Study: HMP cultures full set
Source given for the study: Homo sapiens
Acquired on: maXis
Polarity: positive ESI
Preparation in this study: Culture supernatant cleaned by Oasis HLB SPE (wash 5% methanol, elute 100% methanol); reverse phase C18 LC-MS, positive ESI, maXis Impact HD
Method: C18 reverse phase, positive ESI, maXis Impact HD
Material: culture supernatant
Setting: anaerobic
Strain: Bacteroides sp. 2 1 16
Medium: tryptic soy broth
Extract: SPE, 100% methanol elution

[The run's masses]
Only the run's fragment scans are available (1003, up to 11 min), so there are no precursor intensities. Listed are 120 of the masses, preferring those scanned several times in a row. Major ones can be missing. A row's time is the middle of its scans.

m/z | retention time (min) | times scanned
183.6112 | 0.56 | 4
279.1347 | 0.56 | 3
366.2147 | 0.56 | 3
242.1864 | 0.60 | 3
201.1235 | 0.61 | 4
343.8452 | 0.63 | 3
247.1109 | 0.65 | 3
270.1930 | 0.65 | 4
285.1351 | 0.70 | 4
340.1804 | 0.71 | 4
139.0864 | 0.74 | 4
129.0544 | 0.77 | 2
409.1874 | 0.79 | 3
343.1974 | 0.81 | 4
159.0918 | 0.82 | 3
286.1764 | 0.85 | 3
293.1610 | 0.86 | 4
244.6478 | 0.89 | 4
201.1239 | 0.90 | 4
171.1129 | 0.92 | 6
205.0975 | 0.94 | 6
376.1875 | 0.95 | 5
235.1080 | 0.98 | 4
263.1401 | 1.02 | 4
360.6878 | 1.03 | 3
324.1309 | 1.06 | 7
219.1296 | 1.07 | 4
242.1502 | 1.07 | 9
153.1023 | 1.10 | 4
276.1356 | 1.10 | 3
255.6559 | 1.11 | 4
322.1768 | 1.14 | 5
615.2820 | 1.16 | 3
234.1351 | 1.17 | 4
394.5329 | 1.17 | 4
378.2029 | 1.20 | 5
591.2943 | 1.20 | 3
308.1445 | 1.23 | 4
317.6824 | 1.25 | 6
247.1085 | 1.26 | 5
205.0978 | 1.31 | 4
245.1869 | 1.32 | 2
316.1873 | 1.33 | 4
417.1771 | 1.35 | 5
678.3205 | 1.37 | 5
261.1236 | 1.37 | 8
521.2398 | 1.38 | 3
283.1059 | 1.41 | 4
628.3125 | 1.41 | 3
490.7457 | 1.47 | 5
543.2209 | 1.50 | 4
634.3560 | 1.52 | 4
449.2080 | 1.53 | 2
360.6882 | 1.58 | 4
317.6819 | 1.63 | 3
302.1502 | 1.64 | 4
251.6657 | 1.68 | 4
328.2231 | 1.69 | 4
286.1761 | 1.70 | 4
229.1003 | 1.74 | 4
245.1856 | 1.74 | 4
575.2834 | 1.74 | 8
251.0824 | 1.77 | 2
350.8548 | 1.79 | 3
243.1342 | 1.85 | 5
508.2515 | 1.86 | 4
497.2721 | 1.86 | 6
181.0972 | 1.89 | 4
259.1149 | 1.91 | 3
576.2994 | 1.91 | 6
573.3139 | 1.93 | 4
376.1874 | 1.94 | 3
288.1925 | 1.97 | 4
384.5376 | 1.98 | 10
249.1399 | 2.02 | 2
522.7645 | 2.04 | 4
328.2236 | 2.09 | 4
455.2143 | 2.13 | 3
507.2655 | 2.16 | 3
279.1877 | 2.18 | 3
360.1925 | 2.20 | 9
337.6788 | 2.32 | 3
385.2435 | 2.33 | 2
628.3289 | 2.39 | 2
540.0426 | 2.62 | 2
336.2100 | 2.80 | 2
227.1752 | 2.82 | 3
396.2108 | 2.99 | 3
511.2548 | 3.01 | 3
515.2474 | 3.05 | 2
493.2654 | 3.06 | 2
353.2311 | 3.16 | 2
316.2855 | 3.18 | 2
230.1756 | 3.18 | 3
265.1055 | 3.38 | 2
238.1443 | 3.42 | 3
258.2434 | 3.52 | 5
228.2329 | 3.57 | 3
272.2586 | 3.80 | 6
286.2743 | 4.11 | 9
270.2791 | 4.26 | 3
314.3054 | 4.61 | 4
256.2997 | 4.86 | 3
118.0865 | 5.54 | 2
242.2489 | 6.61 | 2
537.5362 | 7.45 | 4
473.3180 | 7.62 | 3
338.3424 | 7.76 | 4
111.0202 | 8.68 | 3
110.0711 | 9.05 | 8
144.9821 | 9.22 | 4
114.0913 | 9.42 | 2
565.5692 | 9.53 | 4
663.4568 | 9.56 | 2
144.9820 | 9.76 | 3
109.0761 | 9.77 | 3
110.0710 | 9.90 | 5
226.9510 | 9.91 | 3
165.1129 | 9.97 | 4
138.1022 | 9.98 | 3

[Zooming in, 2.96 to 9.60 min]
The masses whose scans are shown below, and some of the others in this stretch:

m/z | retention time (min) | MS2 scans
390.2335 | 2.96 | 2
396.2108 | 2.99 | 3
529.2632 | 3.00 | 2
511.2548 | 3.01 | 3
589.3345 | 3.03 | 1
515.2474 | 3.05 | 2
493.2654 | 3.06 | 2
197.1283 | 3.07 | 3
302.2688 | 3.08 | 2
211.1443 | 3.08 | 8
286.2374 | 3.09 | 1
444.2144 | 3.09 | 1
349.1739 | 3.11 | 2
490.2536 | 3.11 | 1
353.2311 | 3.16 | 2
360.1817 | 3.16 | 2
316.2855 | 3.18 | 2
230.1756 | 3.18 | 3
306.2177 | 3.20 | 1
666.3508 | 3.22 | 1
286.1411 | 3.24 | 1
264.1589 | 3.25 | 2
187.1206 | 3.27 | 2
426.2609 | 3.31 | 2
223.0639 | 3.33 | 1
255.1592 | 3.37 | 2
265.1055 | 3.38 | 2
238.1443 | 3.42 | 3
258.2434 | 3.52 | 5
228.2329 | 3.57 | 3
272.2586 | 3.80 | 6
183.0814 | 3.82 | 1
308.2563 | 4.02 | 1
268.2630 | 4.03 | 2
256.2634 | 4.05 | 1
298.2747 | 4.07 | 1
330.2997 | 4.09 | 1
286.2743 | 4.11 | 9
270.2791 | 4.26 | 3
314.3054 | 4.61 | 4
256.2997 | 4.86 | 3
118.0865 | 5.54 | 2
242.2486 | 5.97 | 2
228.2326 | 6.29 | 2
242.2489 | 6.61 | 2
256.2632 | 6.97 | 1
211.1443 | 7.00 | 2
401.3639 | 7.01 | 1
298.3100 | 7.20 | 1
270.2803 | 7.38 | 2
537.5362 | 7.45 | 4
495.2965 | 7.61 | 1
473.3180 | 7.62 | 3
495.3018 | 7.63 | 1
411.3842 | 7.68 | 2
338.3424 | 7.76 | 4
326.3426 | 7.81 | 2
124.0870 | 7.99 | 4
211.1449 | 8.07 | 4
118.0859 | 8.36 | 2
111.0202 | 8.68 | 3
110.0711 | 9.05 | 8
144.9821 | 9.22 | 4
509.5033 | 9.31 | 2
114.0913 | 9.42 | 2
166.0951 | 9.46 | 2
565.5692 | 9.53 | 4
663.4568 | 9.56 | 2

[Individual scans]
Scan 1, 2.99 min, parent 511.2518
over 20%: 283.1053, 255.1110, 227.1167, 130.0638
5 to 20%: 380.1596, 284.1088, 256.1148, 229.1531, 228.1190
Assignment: Likely formula C27H34N4O6 ([M+H]+, ion C27H35N4O6+). Estimated probability 0.96.
Peaks: 130.0638 = C9H8N+ | 227.1167 = C14H15N2O+ | 229.1531 = C11H21N2O3+ | 255.1110 = C15H15N2O2+ | 283.1053 = C16H15N2O3+ | 380.1596 = C21H22N3O4+

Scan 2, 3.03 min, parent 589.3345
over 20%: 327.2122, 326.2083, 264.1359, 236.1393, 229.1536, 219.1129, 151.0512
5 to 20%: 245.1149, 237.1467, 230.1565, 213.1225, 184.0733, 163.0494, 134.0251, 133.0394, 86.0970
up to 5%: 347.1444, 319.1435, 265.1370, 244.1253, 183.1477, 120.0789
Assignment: Likely formula C29H44N6O7 ([M+H]+, ion C29H45N6O7+). Estimated probability 0.92.
Peaks: 86.0970 = C5H12N+ | 133.0394 = C7H5N2O+ | 163.0494 = C8H7N2O2+ | 183.1477 = C10H19N2O+ | 213.1225 = C10H17N2O3+ | 219.1129 = C12H15N2O2+ | 229.1536 = C11H21N2O3+ | 236.1393 = C12H18N3O2+ | 244.1253 = C5H18N5O6+ | 319.1435 = C20H19N2O2+ | 347.1444 = C15H19N6O4+

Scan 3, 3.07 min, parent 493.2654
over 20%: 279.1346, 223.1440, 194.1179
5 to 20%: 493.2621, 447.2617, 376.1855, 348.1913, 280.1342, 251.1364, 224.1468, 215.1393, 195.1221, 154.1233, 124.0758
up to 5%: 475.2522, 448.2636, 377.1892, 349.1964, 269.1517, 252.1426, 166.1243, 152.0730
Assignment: Likely formula C24H36N4O7 ([M+H]+, ion C24H37N4O7+). Estimated probability 0.87.
Peaks: 124.0758 = C7H10NO+ | 154.1233 = C9H16NO+ | 194.1179 = C11H16NO2+ | 215.1393 = C10H19N2O3+ | 223.1440 = C12H19N2O2+ | 279.1346 = C14H19N2O4+ | 348.1913 = C18H26N3O4+ | 376.1855 = C19H26N3O5+ | 447.2617 = C23H35N4O5+ (CH2O2 lost) | 493.2621 = precursor

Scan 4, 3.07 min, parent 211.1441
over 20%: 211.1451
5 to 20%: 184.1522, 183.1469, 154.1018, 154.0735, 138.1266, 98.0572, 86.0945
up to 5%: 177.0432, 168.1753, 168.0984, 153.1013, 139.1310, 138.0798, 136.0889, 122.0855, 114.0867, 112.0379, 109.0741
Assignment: Ion formula C11H19N2O2+; adduct and structure open. This scan alone may not settle the call.

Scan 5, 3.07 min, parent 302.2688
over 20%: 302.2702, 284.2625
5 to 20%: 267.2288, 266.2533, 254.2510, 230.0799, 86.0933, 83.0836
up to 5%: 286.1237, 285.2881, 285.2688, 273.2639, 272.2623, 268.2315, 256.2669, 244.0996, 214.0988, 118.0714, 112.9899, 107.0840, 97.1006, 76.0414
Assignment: Tentative composition C17H36NO3+.

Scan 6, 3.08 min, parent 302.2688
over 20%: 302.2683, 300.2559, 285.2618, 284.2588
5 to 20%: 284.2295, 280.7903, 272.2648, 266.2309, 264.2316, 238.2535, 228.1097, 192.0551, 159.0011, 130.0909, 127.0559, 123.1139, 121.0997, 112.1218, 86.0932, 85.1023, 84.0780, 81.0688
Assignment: Tentative composition C17H36NO3+.

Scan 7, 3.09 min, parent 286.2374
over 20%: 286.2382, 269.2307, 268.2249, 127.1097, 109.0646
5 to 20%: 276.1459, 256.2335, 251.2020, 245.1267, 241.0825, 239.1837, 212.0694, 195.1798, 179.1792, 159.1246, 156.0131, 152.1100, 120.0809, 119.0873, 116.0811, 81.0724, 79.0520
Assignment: Tentative composition C16H32NO3+.

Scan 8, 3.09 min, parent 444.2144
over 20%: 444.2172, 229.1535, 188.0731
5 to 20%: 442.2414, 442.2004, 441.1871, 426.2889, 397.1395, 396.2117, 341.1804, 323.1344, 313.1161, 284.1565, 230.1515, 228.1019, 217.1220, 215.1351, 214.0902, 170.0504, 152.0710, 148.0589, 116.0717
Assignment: Low-mass fragments fit 152.0710 C8H10NO2+.

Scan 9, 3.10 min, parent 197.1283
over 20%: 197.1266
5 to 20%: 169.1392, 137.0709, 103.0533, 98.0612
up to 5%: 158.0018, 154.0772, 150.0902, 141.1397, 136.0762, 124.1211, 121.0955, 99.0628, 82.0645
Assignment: Tentative composition C10H17N2O2+.

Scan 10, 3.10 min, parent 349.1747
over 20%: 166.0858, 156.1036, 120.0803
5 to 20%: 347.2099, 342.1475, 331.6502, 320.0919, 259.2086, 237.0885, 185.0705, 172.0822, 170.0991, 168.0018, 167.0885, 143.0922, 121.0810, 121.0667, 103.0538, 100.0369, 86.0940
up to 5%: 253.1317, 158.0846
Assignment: Likely formula C18H24N2O5 ([M+H]+, ion C18H25N2O5+). Estimated probability 0.87. Class: Carboxylic acids and derivatives.
Peaks: 103.0538 = C8H7+ | 120.0803 = C8H10N+ | 166.0858 = C9H12NO2+ | 185.0705 = C11H9N2O+ | 237.0885 = C16H13O2+ | 253.1317 = C16H17N2O+
Ranked candidates for C18H24N2O5 [M+H]+: CC(C)CC(NC(=O)CC=O)C(=O)NC(Cc1ccccc1)C(=O)O: 14% | CC(C)CC(=O)C(=O)NC(C)C(=O)NC(Cc1ccccc1)C(=O)O (in silico): 3% | none of these: 83%

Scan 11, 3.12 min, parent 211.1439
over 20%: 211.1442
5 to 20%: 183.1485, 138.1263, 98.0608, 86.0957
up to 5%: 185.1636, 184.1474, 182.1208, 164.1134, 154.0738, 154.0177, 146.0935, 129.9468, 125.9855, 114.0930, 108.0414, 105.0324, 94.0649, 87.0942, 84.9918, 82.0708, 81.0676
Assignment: [M+H]+ of C11H18N2O2; a weak lead is Cyclo(proline-leucine), CC(C)CC1NC(=O)C2CCCN2C1=O or something close to it. Estimated probability 0.58. Class: Carboxylic acids and derivatives.
Peaks: 86.0957 = C5H12N+ | 94.0649 = C6H8N+ | 98.0608 = C5H8NO+ | 105.0324 = C7H5O+ | 138.1263 = C9H16N+ (C2H3NO2 lost) | 154.0738 = C7H10N2O2+• | 183.1485 = C10H19N2O+ (CO lost) | 211.1442 = precursor

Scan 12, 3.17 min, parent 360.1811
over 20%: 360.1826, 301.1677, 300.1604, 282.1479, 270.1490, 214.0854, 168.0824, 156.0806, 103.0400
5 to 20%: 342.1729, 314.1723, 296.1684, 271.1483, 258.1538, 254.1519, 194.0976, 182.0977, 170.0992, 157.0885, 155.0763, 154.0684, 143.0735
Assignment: Likely formula C20H25NO5 ([M+H]+, ion C20H26NO5+). Estimated probability 0.94.
Peaks: 143.0735 = C10H9N+• | 156.0806 = C11H10N+ | 157.0885 = C11H11N+• | 214.0854 = C13H12NO2+ | 254.1519 = C17H20NO+ | 270.1490 = C17H20NO2+ (C3H6O3 lost) | 282.1479 = C18H20NO2+ (C2H6O3 lost) | 300.1604 = C18H22NO3+ (C2H4O2 lost) | 301.1677 = C18H23NO3+• | 314.1723 = C19H24NO3+ (CH2O2 lost) | 360.1826 = precursor

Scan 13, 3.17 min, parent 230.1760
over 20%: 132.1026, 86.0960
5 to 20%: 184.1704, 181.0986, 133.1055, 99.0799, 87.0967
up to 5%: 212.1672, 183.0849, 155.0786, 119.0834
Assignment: Likely formula C12H23NO3 ([M+H]+, ion C12H24NO3+). Estimated probability 0.90. Class: Carboxylic acids and derivatives. This scan alone may not settle the call.
Peaks: 86.0960 = C5H12N+ | 99.0799 = C6H11O+ | 132.1026 = C6H14NO2+ (C6H10O lost) | 184.1704 = C11H22NO+ (CH2O2 lost)

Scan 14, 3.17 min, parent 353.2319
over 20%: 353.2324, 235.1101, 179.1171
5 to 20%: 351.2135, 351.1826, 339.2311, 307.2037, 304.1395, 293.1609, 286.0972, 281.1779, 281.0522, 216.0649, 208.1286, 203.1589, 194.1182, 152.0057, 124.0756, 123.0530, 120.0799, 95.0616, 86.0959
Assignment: Low-mass fragments fit 120.0799 C8H10N+, 86.0959 C5H12N+. Often a marker: 120.0799 (phenylalanine immonium), 86.0959 (leucine or isoleucine immonium); isomers are possible.

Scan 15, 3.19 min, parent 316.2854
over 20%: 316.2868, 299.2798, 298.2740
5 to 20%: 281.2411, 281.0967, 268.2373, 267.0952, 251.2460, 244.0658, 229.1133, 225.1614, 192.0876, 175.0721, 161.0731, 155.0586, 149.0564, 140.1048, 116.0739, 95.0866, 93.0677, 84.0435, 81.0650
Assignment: Ion formula C18H38NO3+; adduct and structure open. Estimated probability 0.97.
Peaks: 84.0435 = C4H6NO+ | 298.2740 = C18H36NO2+ (H2O lost) | 316.2868 = precursor

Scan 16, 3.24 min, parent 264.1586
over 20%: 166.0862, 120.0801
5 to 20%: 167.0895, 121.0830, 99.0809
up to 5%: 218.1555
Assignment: Phe-C6:0, C15H21NO3, [M+H]+, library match (level 2). SMILES CCCCCC(=O)NC(Cc1ccccc1)C(=O)O Isomers are not excluded.
Peaks: 99.0809 = C6H11O+ from *C(=O)CCCCC | 120.0801 = C8H10N+ phenylalanine immonium | 166.0862 = C9H12NO2+ from *NC(Cc1ccccc1)C(=O)O

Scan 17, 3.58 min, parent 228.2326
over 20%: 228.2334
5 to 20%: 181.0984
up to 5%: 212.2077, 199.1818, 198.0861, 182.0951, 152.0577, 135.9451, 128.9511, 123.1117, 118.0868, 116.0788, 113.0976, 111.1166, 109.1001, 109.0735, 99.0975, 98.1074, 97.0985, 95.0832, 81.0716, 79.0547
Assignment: Tentative composition C14H30NO+.

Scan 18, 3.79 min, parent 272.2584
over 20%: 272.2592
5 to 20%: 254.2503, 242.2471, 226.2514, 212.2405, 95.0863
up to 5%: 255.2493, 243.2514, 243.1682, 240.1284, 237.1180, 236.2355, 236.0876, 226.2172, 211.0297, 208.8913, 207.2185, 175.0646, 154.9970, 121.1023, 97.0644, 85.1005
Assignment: Likely formula C16H33NO2 ([M+H]+, ion C16H34NO2+).

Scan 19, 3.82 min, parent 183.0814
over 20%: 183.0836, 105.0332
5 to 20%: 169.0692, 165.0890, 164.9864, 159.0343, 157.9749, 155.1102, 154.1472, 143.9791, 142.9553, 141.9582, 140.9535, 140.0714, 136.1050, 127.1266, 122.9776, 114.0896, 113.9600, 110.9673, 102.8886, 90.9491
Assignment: Neutral losses: C6H6 to 105.0332.

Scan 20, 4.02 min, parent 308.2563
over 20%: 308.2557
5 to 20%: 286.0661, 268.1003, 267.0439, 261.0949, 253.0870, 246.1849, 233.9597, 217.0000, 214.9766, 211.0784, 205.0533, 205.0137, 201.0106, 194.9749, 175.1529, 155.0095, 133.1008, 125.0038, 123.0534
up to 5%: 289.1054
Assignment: Ion formula C17H35NNaO2+; adduct and structure open. Another ion of the same compound would help confirm this.

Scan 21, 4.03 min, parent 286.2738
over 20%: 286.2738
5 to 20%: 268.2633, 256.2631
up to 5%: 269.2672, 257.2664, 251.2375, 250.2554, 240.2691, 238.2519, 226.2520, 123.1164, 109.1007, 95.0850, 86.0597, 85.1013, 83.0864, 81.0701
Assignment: Likely formula C17H35NO2 ([M+H]+, ion C17H36NO2+). Estimated probability 0.86.
Peaks: 81.0701 = C6H9+ | 83.0864 = C6H11+ | 85.1013 = C6H13+ | 86.0597 = C4H8NO+ | 95.0850 = C7H11+ | 109.1007 = C8H13+ | 226.2520 = C15H32N+ (C2H4O2 lost) | 238.2519 = C16H32N+ (CH4O2 lost) | 240.2691 = C16H34N+ (CH2O2 lost) | 251.2375 = C17H31O+ (H2O + NH3 lost) | 256.2631 = C16H34NO+ (CH2O lost) | 268.2633 = C17H34NO+ (H2O lost) | 286.2738 = precursor
Ranked candidates for C17H35NO2 [M+H]+: 3-dehydro-15-methylhexadecasphinganine, CC(C)CCCCCCCCCCCC(=O)C(N)CO: 16% | 2-amino-1-hydroxyheptadecan-3-one, CCCCCCCCCCCCCCC(=O)C(N)CO: 7% | none of these: 77%

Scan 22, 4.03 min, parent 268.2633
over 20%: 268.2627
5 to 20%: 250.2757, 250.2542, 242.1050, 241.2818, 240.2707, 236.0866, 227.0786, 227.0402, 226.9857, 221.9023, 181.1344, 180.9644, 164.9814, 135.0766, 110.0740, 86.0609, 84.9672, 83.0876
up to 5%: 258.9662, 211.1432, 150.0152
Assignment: Ion formula C17H34NO+; adduct and structure open. This scan alone may not settle the call.

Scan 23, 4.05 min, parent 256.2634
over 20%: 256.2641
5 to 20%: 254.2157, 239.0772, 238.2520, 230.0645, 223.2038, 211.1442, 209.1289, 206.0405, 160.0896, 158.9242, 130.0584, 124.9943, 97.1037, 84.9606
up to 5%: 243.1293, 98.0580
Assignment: Tentative composition C16H34NO+. This scan alone may not settle the call.

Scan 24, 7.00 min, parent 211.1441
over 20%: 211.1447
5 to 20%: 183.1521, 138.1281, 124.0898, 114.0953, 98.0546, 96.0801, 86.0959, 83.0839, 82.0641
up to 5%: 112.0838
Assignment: Likely formula C11H18N2O2 ([M+H]+, ion C11H19N2O2+). Estimated probability 0.95. Class: Carboxylic acids and derivatives.
Peaks: 82.0641 = C5H8N+ | 86.0959 = C5H12N+ | 96.0801 = C6H10N+ | 138.1281 = C9H16N+ (C2H3NO2 lost) | 211.1447 = precursor
Ranked candidates for C11H18N2O2 [M+H]+: Cyclo(proline-leucine), CC(C)CC1NC(=O)C2CCCN2C1=O: 36% | CCCCC1NC(=O)C2CCCN2C1=O: 5% | none of these: 59%

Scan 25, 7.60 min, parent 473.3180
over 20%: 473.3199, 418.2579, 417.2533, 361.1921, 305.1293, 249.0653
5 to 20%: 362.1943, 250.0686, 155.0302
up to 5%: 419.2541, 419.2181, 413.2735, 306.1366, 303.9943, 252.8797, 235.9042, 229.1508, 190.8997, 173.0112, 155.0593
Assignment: Likely formula C29H45O3P ([M+H]+, ion C29H46O3P+). Estimated probability 0.91. Class: Benzene and substituted derivatives.
Peaks: 249.0653 = C13H14O3P+ | 305.1293 = C17H22O3P+ | 361.1921 = C21H30O3P+ | 417.2533 = C25H38O3P+ (C4H8 lost) | 473.3199 = precursor
Ranked candidates for C29H45O3P [M+H]+: CC(C)(C)c1ccc(OP(C)(=O)Oc2ccc(C(C)(C)C)cc2C(C)(C)C)c(C(C)(C)C)c1: 25% | bis(2,4-ditert-butylphenyl) methyl phosphite, COP(Oc1ccc(C(C)(C)C)cc1C(C)(C)C)Oc1ccc(C(C)(C)C)cc1C(C)(C)C: 14% | Cc1cc(C(C)(C)C)c(OP(O)Oc2ccc(C(C)(C)C)cc2C(C)(C)C)c(C(C)(C)C)c1: 11% | none of these: 50%

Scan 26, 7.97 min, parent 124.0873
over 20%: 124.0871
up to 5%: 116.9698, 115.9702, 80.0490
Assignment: Ion formula C6H10N3+; adduct and structure open. This scan alone may not settle the call.

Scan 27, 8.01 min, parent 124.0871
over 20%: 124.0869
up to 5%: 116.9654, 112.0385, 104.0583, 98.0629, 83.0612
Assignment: Tentative composition C6H10N3+.

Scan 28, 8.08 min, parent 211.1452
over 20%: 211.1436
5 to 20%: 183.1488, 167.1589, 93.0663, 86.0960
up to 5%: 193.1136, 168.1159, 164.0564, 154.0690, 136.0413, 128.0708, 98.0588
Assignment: Likely formula C11H18N2O2 ([M+H]+, ion C11H19N2O2+). Estimated probability 0.88. Class: Carboxylic acids and derivatives.
Peaks: 86.0960 = C5H12N+ | 93.0663 = C2H9N2O2+ | 98.0588 = C5H8NO+ | 128.0708 = C6H10NO2+ (C5H9N lost) | 183.1488 = C10H19N2O+ (CO lost) | 211.1436 = precursor
Ranked candidates for C11H18N2O2 [M+H]+: Cyclo(proline-leucine), CC(C)CC1NC(=O)C2CCCN2C1=O: 19% | CCCCC1NC(=O)C2CCCN2C1=O: 3% | none of these: 78%

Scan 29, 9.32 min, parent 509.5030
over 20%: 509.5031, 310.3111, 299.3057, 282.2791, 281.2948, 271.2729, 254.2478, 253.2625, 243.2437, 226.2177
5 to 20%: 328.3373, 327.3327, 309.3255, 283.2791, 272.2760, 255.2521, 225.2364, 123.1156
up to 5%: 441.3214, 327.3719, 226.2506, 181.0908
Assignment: Likely formula C32H64N2O2 ([M+H]+, ion C32H65N2O2+). Estimated probability 0.92. Class: Fatty Acyls.
Peaks: 123.1156 = C9H15+ | 226.2506 = C15H32N+ | 243.2437 = C14H31N2O+ | 253.2625 = C16H33N2+ | 254.2478 = C16H32NO+ | 271.2729 = C16H35N2O+ | 281.2948 = C18H37N2+ | 282.2791 = C18H36NO+ | 299.3057 = C18H39N2O+ | 309.3255 = C20H41N2+ | 310.3111 = C20H40NO+ | 327.3719 = C21H47N2+ | 509.5031 = precursor
Ranked candidates for C32H64N2O2 [M+H]+: N-[2-(tetradecanoylamino)ethyl]hexadecanamide, CCCCCCCCCCCCCCCC(=O)NCCNC(=O)CCCCCCCCCCCCC: 50% | none of these: 50%

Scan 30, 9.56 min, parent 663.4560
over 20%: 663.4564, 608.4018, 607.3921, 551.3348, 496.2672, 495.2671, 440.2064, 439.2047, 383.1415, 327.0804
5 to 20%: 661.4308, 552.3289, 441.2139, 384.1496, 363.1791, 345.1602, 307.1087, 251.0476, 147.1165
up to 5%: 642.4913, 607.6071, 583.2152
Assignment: Level 3: C42H63O4P | [M+H]+ | Tris(2,4-di-tert-butylphenyl)phosphate or isomer | c1(C(C)(C)C)ccc(OP(=O)(Oc2ccc(C(C)(C)C)cc2C(C)(C)C)Oc2ccc(C(C)(C)C)cc2C(C)(C)C)c(C(C)(C)C)c1. Belongs to Organic acids and derivatives / Organic phosphoric acids and derivatives.
Peaks: 383.1415 = C22H24O4P+ | 439.2047 = C26H32O4P+ | 495.2671 = C30H40O4P+ | 607.3921 = C38H56O4P+ (C4H8 lost) | 663.4564 = precursor

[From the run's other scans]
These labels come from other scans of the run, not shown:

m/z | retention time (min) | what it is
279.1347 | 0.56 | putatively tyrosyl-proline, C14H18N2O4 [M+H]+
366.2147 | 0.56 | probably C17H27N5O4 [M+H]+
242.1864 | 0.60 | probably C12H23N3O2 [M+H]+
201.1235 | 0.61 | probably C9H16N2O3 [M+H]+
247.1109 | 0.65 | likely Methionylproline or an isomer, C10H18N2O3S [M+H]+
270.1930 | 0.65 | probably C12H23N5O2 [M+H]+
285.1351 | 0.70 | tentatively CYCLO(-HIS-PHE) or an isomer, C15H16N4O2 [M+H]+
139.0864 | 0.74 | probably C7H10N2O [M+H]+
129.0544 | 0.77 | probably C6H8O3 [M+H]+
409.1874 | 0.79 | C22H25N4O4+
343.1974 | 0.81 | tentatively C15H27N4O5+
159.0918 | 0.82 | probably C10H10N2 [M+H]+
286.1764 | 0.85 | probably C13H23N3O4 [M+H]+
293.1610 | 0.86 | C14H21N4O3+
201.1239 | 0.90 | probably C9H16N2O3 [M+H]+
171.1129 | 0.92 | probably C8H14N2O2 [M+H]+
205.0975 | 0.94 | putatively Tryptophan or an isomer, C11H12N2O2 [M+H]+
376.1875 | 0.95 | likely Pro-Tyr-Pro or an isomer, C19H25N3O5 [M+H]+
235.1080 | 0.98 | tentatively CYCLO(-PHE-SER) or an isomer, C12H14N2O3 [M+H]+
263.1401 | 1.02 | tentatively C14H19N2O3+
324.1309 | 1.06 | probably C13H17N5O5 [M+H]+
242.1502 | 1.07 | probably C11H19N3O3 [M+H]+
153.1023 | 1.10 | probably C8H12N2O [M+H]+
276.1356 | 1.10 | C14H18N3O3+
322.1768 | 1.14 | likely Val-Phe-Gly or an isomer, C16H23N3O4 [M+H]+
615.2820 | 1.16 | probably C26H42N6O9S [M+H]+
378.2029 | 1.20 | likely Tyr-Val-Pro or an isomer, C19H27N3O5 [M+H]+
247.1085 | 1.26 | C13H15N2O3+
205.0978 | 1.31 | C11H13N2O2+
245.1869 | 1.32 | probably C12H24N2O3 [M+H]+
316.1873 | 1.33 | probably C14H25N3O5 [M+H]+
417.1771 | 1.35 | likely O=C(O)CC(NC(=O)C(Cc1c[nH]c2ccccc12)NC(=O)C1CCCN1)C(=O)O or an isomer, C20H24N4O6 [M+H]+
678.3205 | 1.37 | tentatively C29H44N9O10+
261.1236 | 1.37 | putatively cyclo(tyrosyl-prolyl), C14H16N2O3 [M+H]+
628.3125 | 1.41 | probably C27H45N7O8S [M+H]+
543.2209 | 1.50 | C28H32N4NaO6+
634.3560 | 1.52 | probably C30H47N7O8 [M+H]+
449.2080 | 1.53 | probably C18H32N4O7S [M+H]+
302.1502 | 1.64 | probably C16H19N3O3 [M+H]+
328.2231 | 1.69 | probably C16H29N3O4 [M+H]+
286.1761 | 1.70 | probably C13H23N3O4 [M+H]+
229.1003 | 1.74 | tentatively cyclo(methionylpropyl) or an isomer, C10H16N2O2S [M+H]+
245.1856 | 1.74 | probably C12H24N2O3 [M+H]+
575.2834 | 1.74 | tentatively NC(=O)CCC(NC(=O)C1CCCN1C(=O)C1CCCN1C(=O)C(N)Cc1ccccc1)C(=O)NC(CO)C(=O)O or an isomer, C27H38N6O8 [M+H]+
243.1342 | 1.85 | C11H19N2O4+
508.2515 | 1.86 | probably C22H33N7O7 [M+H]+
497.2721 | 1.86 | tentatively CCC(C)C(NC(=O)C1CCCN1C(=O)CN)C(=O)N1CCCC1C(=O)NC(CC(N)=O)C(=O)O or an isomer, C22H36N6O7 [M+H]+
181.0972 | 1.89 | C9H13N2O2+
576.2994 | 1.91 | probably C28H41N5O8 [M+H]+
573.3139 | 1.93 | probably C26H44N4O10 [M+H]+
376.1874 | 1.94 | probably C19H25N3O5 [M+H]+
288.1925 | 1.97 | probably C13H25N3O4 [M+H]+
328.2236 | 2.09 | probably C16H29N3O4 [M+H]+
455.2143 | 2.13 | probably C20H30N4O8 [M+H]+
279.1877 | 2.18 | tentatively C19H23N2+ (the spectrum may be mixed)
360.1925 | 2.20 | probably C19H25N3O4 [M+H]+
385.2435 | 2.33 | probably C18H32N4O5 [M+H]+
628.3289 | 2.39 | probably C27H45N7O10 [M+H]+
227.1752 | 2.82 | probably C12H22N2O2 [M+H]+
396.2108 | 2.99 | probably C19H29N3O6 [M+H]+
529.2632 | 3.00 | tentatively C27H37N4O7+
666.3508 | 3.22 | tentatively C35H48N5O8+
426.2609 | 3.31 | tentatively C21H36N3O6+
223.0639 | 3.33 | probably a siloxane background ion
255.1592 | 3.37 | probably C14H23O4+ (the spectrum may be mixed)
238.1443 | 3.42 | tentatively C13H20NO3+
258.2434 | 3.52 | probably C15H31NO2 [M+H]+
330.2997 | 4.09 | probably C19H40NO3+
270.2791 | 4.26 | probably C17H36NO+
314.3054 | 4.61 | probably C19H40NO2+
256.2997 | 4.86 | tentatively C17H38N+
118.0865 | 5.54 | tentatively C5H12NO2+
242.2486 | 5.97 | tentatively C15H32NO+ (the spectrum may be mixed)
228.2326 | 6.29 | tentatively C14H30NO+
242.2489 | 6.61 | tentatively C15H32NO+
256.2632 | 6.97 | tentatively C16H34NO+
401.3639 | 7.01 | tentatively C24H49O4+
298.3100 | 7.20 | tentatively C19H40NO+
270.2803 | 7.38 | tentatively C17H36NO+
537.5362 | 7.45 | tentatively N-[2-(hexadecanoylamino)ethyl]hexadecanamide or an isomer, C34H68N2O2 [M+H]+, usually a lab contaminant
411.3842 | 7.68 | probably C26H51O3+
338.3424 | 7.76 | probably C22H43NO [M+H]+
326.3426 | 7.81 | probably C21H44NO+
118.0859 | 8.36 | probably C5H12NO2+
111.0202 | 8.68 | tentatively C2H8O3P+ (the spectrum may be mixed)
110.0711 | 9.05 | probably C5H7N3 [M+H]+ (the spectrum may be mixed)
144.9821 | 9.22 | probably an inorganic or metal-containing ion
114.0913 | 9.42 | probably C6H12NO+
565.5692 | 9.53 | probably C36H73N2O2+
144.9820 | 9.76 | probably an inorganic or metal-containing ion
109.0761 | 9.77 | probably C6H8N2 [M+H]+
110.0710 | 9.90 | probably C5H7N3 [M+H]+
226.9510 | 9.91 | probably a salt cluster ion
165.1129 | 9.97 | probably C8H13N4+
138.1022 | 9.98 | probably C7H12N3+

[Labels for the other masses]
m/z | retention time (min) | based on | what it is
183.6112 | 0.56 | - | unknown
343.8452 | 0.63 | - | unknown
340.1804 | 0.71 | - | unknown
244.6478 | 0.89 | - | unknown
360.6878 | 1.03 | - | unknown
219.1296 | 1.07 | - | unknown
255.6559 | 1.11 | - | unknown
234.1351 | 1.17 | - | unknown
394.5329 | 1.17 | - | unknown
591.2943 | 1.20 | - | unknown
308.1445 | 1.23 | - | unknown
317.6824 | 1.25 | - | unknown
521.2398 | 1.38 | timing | probably [2M+H]+ of the molecule that gives 261.1236 (putatively cyclo(tyrosyl-prolyl))
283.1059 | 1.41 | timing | probably [M+Na]+ of the molecule that gives 261.1236 (putatively cyclo(tyrosyl-prolyl))
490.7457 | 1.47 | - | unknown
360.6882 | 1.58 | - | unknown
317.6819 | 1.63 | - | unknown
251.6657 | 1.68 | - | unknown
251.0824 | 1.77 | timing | probably [M+Na]+ of the molecule that gives 229.1003 (tentatively cyclo(methionylpropyl) or an isomer)
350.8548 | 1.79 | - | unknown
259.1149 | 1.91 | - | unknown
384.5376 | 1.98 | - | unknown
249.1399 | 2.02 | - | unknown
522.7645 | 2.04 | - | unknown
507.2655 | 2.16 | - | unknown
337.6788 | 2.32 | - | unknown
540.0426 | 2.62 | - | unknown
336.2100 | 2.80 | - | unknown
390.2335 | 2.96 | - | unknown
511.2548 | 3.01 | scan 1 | probably C27H34N4O6 [M+H]+
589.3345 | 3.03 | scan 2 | probably C29H44N6O7 [M+H]+
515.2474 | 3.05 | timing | probably [M+Na]+ of the molecule that gives 493.2654 (C24H36N4O7)
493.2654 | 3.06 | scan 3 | probably C24H36N4O7 [M+H]+
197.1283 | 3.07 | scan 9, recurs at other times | tentatively C10H17N2O2+ (perhaps background, or a peak's tail)
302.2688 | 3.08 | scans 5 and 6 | tentatively C17H36NO3+
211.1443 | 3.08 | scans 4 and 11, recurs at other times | tentatively Cyclo(proline-leucine) or an isomer, C11H18N2O2 [M+H]+ (perhaps background, or a peak's tail)
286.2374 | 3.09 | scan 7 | tentatively C16H32NO3+
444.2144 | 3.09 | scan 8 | unknown
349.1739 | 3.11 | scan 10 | probably C18H24N2O5 [M+H]+
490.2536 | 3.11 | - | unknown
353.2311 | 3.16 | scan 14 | unknown
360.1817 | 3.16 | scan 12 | probably C20H25NO5 [M+H]+
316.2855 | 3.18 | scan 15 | C18H38NO3+
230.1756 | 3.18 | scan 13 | probably C12H23NO3 [M+H]+
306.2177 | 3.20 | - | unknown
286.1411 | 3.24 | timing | probably [M+Na]+ of the molecule that gives 264.1589 (putatively Phe-C6:0)
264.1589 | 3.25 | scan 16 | putatively Phe-C6:0, C15H21NO3 [M+H]+
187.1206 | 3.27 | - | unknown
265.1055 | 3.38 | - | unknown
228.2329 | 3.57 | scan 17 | tentatively C14H30NO+
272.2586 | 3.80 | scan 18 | probably C16H33NO2 [M+H]+
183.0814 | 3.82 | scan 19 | unknown
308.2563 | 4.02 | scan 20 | probably C17H35NNaO2+
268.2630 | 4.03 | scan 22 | probably C17H34NO+
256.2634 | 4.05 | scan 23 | tentatively C16H34NO+
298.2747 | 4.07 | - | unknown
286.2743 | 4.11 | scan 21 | probably C17H35NO2 [M+H]+
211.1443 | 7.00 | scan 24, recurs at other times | probably C11H18N2O2 [M+H]+ (perhaps background, or a peak's tail)
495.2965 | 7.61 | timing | probably [M+Na]+ of the molecule that gives 473.3180 (C29H45O3P)
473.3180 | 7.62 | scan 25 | probably C29H45O3P [M+H]+
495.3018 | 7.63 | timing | probably [M+Na]+ of the molecule that gives 473.3180 (C29H45O3P)
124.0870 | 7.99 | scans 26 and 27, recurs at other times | probably C6H10N3+ (perhaps background, or a peak's tail)
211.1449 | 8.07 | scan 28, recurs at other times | probably C11H18N2O2 [M+H]+ (perhaps background, or a peak's tail)
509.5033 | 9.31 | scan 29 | probably C32H64N2O2 [M+H]+
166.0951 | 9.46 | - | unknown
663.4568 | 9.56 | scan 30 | tentatively Tris(2,4-di-tert-butylphenyl)phosphate or an isomer, C42H63O4P [M+H]+, usually a lab contaminant

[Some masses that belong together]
- At 1.37 min, 3 masses probably come from one molecule, putatively cyclo(tyrosyl-prolyl) (C14H16N2O3): 261.1236 [M+H]+, 283.1059 [M+Na]+ and 521.2398 [2M+H]+.
- At 1.74 min, 2 masses probably come from one molecule, tentatively cyclo(methionylpropyl) or an isomer (C10H16N2O2S): 229.1003 [M+H]+ and 251.0824 [M+Na]+.
- At 3.06 min, 2 masses probably come from one molecule, C24H36N4O7: 493.2654 [M+H]+ and 515.2474 [M+Na]+.
- At 3.25 min, 2 masses probably come from one molecule, putatively Phe-C6:0 (C15H21NO3): 264.1589 [M+H]+ and 286.1411 [M+Na]+.
- At 7.62 min, 3 masses probably come from one molecule, C29H45O3P: 473.3180 [M+H]+, 495.2965 [M+Na]+ and 495.3018 [M+Na]+.